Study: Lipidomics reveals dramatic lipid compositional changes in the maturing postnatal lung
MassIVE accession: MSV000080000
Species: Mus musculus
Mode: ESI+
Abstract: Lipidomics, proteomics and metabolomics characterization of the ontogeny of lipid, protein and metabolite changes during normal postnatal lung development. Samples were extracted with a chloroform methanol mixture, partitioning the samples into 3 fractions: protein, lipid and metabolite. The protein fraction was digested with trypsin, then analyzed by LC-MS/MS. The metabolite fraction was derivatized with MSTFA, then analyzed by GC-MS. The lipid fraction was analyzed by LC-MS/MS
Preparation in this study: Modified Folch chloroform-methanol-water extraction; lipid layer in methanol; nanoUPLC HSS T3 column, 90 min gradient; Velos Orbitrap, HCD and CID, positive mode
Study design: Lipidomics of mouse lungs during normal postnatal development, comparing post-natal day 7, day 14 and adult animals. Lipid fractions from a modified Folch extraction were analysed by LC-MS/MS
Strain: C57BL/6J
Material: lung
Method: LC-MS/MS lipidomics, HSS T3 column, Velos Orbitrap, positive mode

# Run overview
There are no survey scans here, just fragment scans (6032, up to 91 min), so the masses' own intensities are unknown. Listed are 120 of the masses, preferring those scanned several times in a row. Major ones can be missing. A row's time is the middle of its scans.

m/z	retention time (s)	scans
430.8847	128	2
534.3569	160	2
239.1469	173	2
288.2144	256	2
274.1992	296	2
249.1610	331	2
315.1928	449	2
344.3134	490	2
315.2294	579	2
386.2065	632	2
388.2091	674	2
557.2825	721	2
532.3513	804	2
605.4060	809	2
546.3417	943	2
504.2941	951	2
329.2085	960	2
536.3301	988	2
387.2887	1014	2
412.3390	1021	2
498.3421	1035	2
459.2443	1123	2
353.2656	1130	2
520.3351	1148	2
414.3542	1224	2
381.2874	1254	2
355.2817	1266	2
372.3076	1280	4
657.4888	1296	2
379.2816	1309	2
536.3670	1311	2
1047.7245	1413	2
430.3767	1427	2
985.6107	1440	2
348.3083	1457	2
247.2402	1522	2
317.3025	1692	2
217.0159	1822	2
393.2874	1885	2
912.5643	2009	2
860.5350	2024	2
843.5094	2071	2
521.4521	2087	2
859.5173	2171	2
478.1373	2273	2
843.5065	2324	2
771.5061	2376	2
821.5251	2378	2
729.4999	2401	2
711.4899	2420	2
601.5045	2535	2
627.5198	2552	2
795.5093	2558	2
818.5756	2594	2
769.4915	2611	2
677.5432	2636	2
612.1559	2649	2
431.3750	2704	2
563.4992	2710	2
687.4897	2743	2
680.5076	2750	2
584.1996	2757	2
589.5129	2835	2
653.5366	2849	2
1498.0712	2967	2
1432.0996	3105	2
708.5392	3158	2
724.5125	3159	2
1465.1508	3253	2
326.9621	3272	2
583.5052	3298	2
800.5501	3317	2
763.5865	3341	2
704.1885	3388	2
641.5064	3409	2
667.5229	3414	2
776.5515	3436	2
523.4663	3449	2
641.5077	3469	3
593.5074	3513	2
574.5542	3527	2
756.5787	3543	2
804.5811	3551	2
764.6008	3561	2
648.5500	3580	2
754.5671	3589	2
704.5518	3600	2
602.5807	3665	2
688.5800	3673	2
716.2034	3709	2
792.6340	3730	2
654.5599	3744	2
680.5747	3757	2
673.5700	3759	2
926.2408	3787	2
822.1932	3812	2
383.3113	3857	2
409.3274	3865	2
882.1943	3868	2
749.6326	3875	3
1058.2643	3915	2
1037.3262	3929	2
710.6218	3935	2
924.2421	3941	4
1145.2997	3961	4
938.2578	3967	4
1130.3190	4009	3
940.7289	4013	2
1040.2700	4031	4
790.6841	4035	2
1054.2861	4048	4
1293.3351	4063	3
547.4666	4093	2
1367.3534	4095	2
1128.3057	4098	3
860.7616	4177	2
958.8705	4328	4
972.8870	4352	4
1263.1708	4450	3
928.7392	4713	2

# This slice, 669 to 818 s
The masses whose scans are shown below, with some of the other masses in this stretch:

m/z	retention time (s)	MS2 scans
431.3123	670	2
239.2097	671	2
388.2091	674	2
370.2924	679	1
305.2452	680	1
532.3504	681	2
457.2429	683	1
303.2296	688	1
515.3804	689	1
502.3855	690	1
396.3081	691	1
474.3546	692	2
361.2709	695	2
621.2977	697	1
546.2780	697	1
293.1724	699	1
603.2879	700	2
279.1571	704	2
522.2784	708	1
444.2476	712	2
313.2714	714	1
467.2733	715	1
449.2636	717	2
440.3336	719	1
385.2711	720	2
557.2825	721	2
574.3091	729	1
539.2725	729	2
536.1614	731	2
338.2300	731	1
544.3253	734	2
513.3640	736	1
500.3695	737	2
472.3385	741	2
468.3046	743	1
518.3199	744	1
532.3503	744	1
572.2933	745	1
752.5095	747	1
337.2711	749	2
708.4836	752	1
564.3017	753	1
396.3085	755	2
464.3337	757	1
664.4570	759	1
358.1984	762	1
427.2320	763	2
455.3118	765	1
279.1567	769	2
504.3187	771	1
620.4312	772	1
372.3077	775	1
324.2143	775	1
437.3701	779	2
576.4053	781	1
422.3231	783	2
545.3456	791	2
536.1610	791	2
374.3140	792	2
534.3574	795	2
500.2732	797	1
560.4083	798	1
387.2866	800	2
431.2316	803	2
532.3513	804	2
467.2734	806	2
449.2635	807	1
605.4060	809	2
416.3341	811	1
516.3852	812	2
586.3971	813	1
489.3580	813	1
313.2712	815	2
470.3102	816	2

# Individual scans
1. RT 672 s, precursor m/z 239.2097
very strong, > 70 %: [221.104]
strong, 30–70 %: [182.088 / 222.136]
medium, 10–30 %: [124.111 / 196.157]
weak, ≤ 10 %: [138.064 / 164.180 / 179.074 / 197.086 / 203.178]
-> Ion formula C14H27N2O+; adduct and structure open. A better scan would help confirm this. Some main peaks are unassigned, so the spectrum may be mixed.

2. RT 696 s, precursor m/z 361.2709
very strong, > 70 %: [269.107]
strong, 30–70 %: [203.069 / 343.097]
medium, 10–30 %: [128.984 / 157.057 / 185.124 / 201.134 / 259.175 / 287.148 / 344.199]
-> Ion formula C23H37O3+; adduct and structure open. A better scan would help confirm this. Some main peaks are unassigned, so the spectrum may be mixed.

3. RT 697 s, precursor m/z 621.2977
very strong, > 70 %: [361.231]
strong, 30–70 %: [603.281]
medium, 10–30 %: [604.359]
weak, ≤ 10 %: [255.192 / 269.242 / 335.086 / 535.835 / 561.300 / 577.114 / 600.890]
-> Best ion formula, uncertain: C34H46NaO9+.
Assigned peaks: 335.086: C18H16NaO5+; 361.231: C20H34NaO4+

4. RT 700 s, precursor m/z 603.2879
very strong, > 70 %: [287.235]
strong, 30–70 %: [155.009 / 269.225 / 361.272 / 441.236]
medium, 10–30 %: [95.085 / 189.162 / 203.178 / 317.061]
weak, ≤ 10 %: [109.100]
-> Tentatively the lipid LPI 20:4 (C29H49O12P, [M+H-H2O]+).
Assigned peaks: 95.085: C7H11+; 109.100: C8H13+; 155.009: C3H8O5P+; 189.162: C14H21+; 203.178: C15H23+; 269.225: C20H29+; 287.235: C20H31O+; 317.061: C9H18O10P+; 361.272: C23H37O3+; 441.236: C23H38O6P+ loss of C6H10O5

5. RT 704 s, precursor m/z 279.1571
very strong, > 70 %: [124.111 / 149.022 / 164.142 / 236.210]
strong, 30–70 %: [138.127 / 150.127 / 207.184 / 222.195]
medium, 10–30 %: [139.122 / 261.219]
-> Best ion formula, uncertain: C16H23O4+.

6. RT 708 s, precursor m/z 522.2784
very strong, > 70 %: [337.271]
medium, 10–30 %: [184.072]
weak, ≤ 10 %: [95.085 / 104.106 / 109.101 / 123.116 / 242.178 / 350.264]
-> Tentatively the lipid LPS 18:2 (C24H44NO9P, [M+H]+).
Assigned peaks: 95.085: C7H11+; 184.072: C5H15NO4P+; 337.271: C21H37O3+ loss of C3H8NO6P

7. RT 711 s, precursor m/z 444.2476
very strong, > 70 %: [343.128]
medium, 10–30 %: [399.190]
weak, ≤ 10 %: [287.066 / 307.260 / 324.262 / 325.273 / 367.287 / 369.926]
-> Formula candidates: C22H39NO6P+, score 0.49.

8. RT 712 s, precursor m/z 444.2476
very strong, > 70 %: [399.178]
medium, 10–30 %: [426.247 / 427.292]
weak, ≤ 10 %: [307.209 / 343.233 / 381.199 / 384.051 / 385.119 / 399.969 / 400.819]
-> Formula candidates: C22H39NO6P+, score 0.10.

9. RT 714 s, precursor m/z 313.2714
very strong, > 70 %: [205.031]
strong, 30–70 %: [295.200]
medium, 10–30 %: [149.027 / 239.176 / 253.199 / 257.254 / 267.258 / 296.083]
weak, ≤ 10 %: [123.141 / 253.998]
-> Best ion formula, uncertain: C19H37O3+. A better scan would help confirm this. Some main peaks are unassigned, so the spectrum may be mixed.

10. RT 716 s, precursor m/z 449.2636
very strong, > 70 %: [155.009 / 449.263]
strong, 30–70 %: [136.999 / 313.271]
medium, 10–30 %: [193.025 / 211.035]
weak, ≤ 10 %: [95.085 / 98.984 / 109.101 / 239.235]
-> Low-mass fragments fit 109.101 C8H13+, 95.085 C7H11+.

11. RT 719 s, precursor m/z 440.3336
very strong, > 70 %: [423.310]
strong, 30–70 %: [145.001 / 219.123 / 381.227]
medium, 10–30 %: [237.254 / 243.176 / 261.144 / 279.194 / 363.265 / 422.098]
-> Best ion formula, uncertain: C25H46NO5+.

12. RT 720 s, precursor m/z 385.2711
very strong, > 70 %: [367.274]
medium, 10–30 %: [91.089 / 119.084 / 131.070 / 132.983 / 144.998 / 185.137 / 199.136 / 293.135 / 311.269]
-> Ion formula C25H37O3+; adduct and structure open. A better scan would help confirm this. Some main peaks are unassigned, so the spectrum may be mixed.

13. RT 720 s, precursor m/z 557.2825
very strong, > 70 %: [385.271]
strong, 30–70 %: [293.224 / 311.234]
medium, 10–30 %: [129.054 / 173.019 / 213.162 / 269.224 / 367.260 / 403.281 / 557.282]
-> Likely the lipid LPG 22:6 (C28H45O9P, [M+H]+).
Assigned peaks: 129.054: C6H9O3+; 173.019: C3H10O6P+; 213.162: C16H21+; 269.224: C20H29+; 293.224: C22H29+; 311.234: C22H31O+; 367.260: C25H35O2+; 385.271: C25H37O3+ loss of C3H9O6P; 403.281: C25H39O4+ loss of C3H7O5P; 557.282: C28H46O9P+ (precursor)

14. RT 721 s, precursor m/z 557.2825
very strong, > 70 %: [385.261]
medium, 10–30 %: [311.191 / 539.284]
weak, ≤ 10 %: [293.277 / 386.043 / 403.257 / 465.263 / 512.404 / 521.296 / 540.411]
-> Best ion formula, uncertain: C28H46O9P+. A better scan would help confirm this.

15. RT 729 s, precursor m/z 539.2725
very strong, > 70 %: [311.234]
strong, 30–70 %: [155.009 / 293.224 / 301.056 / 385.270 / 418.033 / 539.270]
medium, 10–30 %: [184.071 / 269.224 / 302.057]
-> Unknown.

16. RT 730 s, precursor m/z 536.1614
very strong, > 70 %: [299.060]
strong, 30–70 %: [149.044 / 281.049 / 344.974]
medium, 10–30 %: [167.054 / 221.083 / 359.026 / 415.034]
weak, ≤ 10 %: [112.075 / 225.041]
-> Low-mass fragments fit 149.044 C5H9O5+, 112.075 C6H10NO+.

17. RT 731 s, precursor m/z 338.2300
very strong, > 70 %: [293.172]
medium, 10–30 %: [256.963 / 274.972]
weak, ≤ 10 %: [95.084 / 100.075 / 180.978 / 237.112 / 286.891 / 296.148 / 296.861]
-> Formula candidates: C19H32NO4+, score 0.52. If C19H32NO4+: assigned product ions: 293.172 C17H25O4+, 100.075 C5H10NO+, 95.084 C7H11+. Precursor loses C2H7N to 293.172.

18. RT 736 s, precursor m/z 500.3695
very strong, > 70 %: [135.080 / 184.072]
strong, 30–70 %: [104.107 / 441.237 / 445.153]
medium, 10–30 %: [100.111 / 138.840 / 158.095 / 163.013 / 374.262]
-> Low-mass fragments fit 158.095 C11H12N+, 135.080 C9H11O+, 104.107 C5H14NO+, 100.111 C6H14N+. Often a marker: 104.107 (choline); isomers are possible.

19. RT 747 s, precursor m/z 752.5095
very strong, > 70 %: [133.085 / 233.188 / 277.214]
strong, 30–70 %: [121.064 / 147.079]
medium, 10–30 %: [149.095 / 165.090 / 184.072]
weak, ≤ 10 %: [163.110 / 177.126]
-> Tentatively CC(C)(C)CC(C)(C)c1ccc(OCCOCCOCCOCCOCCOCCOCCOCCOCCOCCOCCOCCO)cc1 or a related isomer (C38H70O13, [M+NH4]+).
Ranked candidates for C38H70O13 [M+NH4]+: CC(C)(C)CC(C)(C)c1ccc(OCCOCCOCCOCCOCCOCCOCCOCCOCCOCCOCCOCCO)cc1 (42%); CCCCCCCCc1ccc(OCCOCCOCCOCCOCCOCCOCCOCCOCCOCCOCCOCCO)cc1 (17%); not listed (41%)
Assigned peaks: 121.064: C8H9O+; 133.085: C6H13O3+; 147.079: C10H11O+; 149.095: C10H13O+; 165.090: C10H13O2+; 177.126: C12H17O+; 233.188: C16H25O+; 277.214: C18H29O2+

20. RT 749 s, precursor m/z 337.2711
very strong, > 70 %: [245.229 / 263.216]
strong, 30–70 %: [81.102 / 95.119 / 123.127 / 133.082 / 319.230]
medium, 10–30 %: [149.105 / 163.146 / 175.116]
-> Ion formula C21H37O3+; adduct and structure open. A better scan would help confirm this. Some main peaks are unassigned, so the spectrum may be mixed.

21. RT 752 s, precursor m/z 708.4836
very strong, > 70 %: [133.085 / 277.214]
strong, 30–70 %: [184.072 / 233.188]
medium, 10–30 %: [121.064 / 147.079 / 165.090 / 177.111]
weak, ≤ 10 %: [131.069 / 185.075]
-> Formula candidates: C36H70NO12+, score 0.63. The first would be C36H66O12 as [M+NH4]+. If C36H70NO12+: peaks explained: 277.214 C18H29O2+, 233.188 C16H25O+, 177.111 C8H17O4+, 165.090 C10H13O2+, 147.079 C10H11O+, 133.085 C6H13O3+, 131.069 C6H11O3+, 121.064 C8H9O+.

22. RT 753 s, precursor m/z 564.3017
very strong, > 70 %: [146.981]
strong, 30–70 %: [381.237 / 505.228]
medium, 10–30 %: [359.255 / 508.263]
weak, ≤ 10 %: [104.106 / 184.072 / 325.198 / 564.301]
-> Likely the lipid LPC 20:5 (C28H48NO7P, [M+Na]+).
Assigned peaks: 104.106: C5H14NO+; 146.981: C2H5NaO4P+; 359.255: C23H35O3+; 505.228: C25H39NaO7P+ loss of C3H9N; 564.301: C28H48NNaO7P+ (precursor)

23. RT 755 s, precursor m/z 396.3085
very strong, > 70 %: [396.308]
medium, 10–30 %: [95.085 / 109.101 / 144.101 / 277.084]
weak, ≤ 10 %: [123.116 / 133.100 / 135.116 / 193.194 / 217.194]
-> Low-mass fragments fit 144.101 C7H14NO2+, 135.116 C10H15+, 133.100 C10H13+, 123.116 C9H15+, 109.101 C8H13+, 95.085 C7H11+.

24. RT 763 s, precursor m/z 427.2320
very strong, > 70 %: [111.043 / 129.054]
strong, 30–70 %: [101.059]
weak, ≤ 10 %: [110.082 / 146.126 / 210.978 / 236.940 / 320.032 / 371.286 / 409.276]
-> Formula candidates: C22H36ClN2O4+, score 0.12. Low-mass fragments fit 129.054 C6H9O3+, 111.043 C6H7O2+, 101.059 C5H9O2+.

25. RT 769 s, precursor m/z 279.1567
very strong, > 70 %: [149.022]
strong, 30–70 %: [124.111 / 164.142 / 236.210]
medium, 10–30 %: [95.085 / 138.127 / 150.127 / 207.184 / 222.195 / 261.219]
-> Best ion formula, uncertain: C16H23O4+.

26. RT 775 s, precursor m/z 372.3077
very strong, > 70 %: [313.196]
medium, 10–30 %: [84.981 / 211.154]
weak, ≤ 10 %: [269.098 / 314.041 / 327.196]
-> Best ion formula, uncertain: C21H42NO4+. Some main peaks are unassigned, so the spectrum may be mixed.

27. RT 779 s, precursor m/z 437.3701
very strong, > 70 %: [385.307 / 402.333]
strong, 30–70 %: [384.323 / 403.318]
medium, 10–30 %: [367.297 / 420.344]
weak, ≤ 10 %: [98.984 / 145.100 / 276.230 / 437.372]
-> Formula candidates: C26H49N2O3+, score 0.85. The first would be C26H48N2O3 as [M+H]+. If C26H49N2O3+: assigned product ions: 420.344 C26H46NO3+, 402.333 C26H44NO2+, 384.323 C26H42NO+, 276.230 C18H30NO+, 145.100 C11H13+. Precursor loses NH3 to 420.344, H2O + NH3 to 402.333.

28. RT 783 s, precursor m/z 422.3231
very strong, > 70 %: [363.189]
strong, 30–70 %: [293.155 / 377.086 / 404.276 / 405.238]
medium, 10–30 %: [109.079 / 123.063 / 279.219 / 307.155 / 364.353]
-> Ion formula C25H44NO4+; adduct and structure open. A better scan would help confirm this. Some main peaks are unassigned, so the spectrum may be mixed.

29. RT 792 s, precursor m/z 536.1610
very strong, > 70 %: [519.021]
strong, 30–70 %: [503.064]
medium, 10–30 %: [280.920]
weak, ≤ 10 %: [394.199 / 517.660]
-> Reads as siloxane background ion. A better scan would help confirm this.

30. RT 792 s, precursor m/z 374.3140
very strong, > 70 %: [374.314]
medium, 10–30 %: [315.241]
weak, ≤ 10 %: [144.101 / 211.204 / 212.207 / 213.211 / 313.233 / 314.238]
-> Precursor loses C3H9N to 315.241. Low-mass fragments fit 144.101 C7H14NO2+.

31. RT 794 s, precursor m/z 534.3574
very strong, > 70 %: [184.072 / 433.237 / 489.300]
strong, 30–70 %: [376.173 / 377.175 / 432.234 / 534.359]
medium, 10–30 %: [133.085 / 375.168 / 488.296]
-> Low-mass fragments fit 133.085 C6H13O3+.

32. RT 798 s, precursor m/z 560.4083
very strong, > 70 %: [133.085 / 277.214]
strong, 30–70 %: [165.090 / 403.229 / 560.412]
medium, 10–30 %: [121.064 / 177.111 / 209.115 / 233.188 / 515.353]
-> Tentatively CCOCCOCCOCCOCCOCCOCCOCCOc1ccc(C(C)(C)CC(C)(C)C)cc1 (C30H54O8, [M+NH4]+). Class: Benzene and substituted derivatives.
Ranked candidates for C30H54O8 [M+NH4]+: CCOCCOCCOCCOCCOCCOCCOCCOc1ccc(C(C)(C)CC(C)(C)C)cc1 (50%); not listed (50%)
Assigned peaks: 121.064: C8H9O+; 165.090: C10H13O2+; 209.115: C12H17O3+; 233.188: C16H25O+; 277.214: C18H29O2+; 403.229: C20H35O8+ loss of C10H23N; 515.353: C28H51O8+ loss of C2H7N; 560.412: C30H58NO8+ (precursor)

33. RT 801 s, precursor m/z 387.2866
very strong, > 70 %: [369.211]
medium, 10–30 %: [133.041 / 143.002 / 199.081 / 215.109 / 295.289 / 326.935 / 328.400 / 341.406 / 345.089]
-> Ion formula C25H39O3+; adduct and structure open. A better scan would help confirm this. Some main peaks are unassigned, so the spectrum may be mixed.

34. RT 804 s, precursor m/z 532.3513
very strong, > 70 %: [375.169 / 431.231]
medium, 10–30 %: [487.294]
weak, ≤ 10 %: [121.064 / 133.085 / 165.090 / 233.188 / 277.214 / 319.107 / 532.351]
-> Formula candidates: C31H51NO4P+, score 0.77. The first would be C31H50NO4P as [M+H]+. If C31H51NO4P+: fragment formulas: 487.294 C29H44O4P+, 431.231 C25H36O4P+, 375.169 C21H28O4P+, 319.107 C17H20O4P+. Precursor loses C2H7N to 487.294.

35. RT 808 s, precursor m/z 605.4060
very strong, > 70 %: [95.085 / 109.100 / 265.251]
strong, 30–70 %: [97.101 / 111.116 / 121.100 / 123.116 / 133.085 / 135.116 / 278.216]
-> Low-mass fragments fit 135.116 C10H15+, 133.085 C6H13O3+, 123.116 C9H15+, 121.100 C9H13+, 111.116 C8H15+, 109.100 C8H13+, 97.101 C7H13+, 95.085 C7H11+. Often a marker: 133.085 (polyethylene glycol unit); isomers are possible.

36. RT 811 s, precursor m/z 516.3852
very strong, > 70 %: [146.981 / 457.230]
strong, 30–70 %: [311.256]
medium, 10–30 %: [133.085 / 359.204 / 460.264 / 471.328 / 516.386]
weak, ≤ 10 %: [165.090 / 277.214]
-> Precursor loses C2H7N to 471.328. Low-mass fragments fit 133.085 C6H13O3+.

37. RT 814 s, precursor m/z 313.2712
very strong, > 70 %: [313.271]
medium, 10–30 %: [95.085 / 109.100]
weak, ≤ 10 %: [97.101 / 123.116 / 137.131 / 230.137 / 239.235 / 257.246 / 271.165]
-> Likely the lipid MG 16:0 (C19H38O4, [M+H-H2O]+).
Assigned peaks: 95.085: C7H11+; 97.101: C7H13+; 109.100: C8H13+; 123.116: C9H15+ loss of C10H22O3; 137.131: C10H17+ loss of C9H20O3; 239.235: C16H31O+ loss of C3H6O2; 257.246: C16H33O2+ loss of C3H4O; 313.271: C19H37O3+ (precursor)

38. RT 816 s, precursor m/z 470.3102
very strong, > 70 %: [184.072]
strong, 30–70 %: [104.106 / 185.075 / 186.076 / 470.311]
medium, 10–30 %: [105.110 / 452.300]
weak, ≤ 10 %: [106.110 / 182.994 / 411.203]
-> Precursor loses H2O to 452.300. Low-mass fragments fit 104.106 C5H14NO+. Often a marker: 104.106 (choline); isomers are possible.

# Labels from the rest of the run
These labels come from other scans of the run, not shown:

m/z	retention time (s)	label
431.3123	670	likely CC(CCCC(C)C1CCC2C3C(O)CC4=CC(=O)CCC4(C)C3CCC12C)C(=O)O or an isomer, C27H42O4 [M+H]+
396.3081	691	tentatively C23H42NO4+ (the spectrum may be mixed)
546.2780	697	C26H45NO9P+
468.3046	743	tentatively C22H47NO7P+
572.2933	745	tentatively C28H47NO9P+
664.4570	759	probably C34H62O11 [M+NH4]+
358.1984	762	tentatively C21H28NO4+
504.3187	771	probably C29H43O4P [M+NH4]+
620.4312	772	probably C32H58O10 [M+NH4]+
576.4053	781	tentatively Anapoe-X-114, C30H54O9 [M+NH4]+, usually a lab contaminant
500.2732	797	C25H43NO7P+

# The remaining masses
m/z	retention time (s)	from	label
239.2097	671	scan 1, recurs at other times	probably C14H27N2O+ (the spectrum may be mixed) (perhaps background, or a peak's tail)
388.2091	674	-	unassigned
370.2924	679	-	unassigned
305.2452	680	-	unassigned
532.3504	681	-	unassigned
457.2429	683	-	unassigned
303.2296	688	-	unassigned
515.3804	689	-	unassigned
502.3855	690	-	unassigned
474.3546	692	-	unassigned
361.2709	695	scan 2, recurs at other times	probably C23H37O3+ (the spectrum may be mixed) (perhaps background, or a peak's tail)
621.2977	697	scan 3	tentatively C34H46NaO9+
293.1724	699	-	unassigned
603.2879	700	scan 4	tentatively LPI 20:4, C29H49O12P [M+H-H2O]+
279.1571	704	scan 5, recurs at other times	tentatively C16H23O4+ (perhaps background, or a peak's tail)
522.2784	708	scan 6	tentatively LPS 18:2, C24H44NO9P [M+H]+
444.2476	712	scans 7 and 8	unassigned
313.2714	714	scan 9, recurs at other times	tentatively C19H37O3+ (the spectrum may be mixed) (perhaps background, or a peak's tail)
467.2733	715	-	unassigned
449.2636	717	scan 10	unassigned
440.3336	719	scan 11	tentatively C25H46NO5+
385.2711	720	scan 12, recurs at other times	probably C25H37O3+ (the spectrum may be mixed) (perhaps background, or a peak's tail)
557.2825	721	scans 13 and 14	likely LPG 22:6, C28H45O9P [M+H]+
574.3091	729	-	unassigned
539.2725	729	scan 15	unassigned
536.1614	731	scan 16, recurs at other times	unassigned (perhaps background, or a peak's tail)
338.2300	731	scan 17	unassigned
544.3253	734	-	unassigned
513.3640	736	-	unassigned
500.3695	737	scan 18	unassigned
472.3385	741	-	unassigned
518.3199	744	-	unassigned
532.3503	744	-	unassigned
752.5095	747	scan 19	tentatively CC(C)(C)CC(C)(C)c1ccc(OCCOCCOCCOCCOCCOCCOCCOCCOCCOCCOCCOCCO)cc1 or an isomer, C38H70O13 [M+NH4]+, usually a lab contaminant
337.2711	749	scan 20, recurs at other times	probably C21H37O3+ (the spectrum may be mixed) (perhaps background, or a peak's tail)
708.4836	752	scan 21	unassigned
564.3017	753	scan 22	likely LPC 20:5, C28H48NO7P [M+Na]+
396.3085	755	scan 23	unassigned
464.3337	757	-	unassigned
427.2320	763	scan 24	unassigned
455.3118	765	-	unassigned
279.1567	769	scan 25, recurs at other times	tentatively C16H23O4+ (perhaps background, or a peak's tail)
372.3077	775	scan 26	tentatively C21H42NO4+ (the spectrum may be mixed)
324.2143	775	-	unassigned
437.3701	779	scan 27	unassigned
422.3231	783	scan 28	probably C25H44NO4+ (the spectrum may be mixed)
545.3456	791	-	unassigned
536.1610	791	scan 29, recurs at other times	probably a siloxane background ion (perhaps background, or a peak's tail)
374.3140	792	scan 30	unassigned
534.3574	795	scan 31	unassigned
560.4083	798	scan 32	tentatively CCOCCOCCOCCOCCOCCOCCOCCOc1ccc(C(C)(C)CC(C)(C)C)cc1, C30H54O8 [M+NH4]+, usually a lab contaminant
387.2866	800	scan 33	probably C25H39O3+ (the spectrum may be mixed)
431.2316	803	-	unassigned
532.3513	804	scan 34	unassigned
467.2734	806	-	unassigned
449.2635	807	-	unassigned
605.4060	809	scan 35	unassigned
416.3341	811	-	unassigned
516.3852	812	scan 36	unassigned
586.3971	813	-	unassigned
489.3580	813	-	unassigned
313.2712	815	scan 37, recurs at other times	likely MG 16:0, C19H38O4 [M+H-H2O]+ (perhaps background, or a peak's tail)
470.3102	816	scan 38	unassigned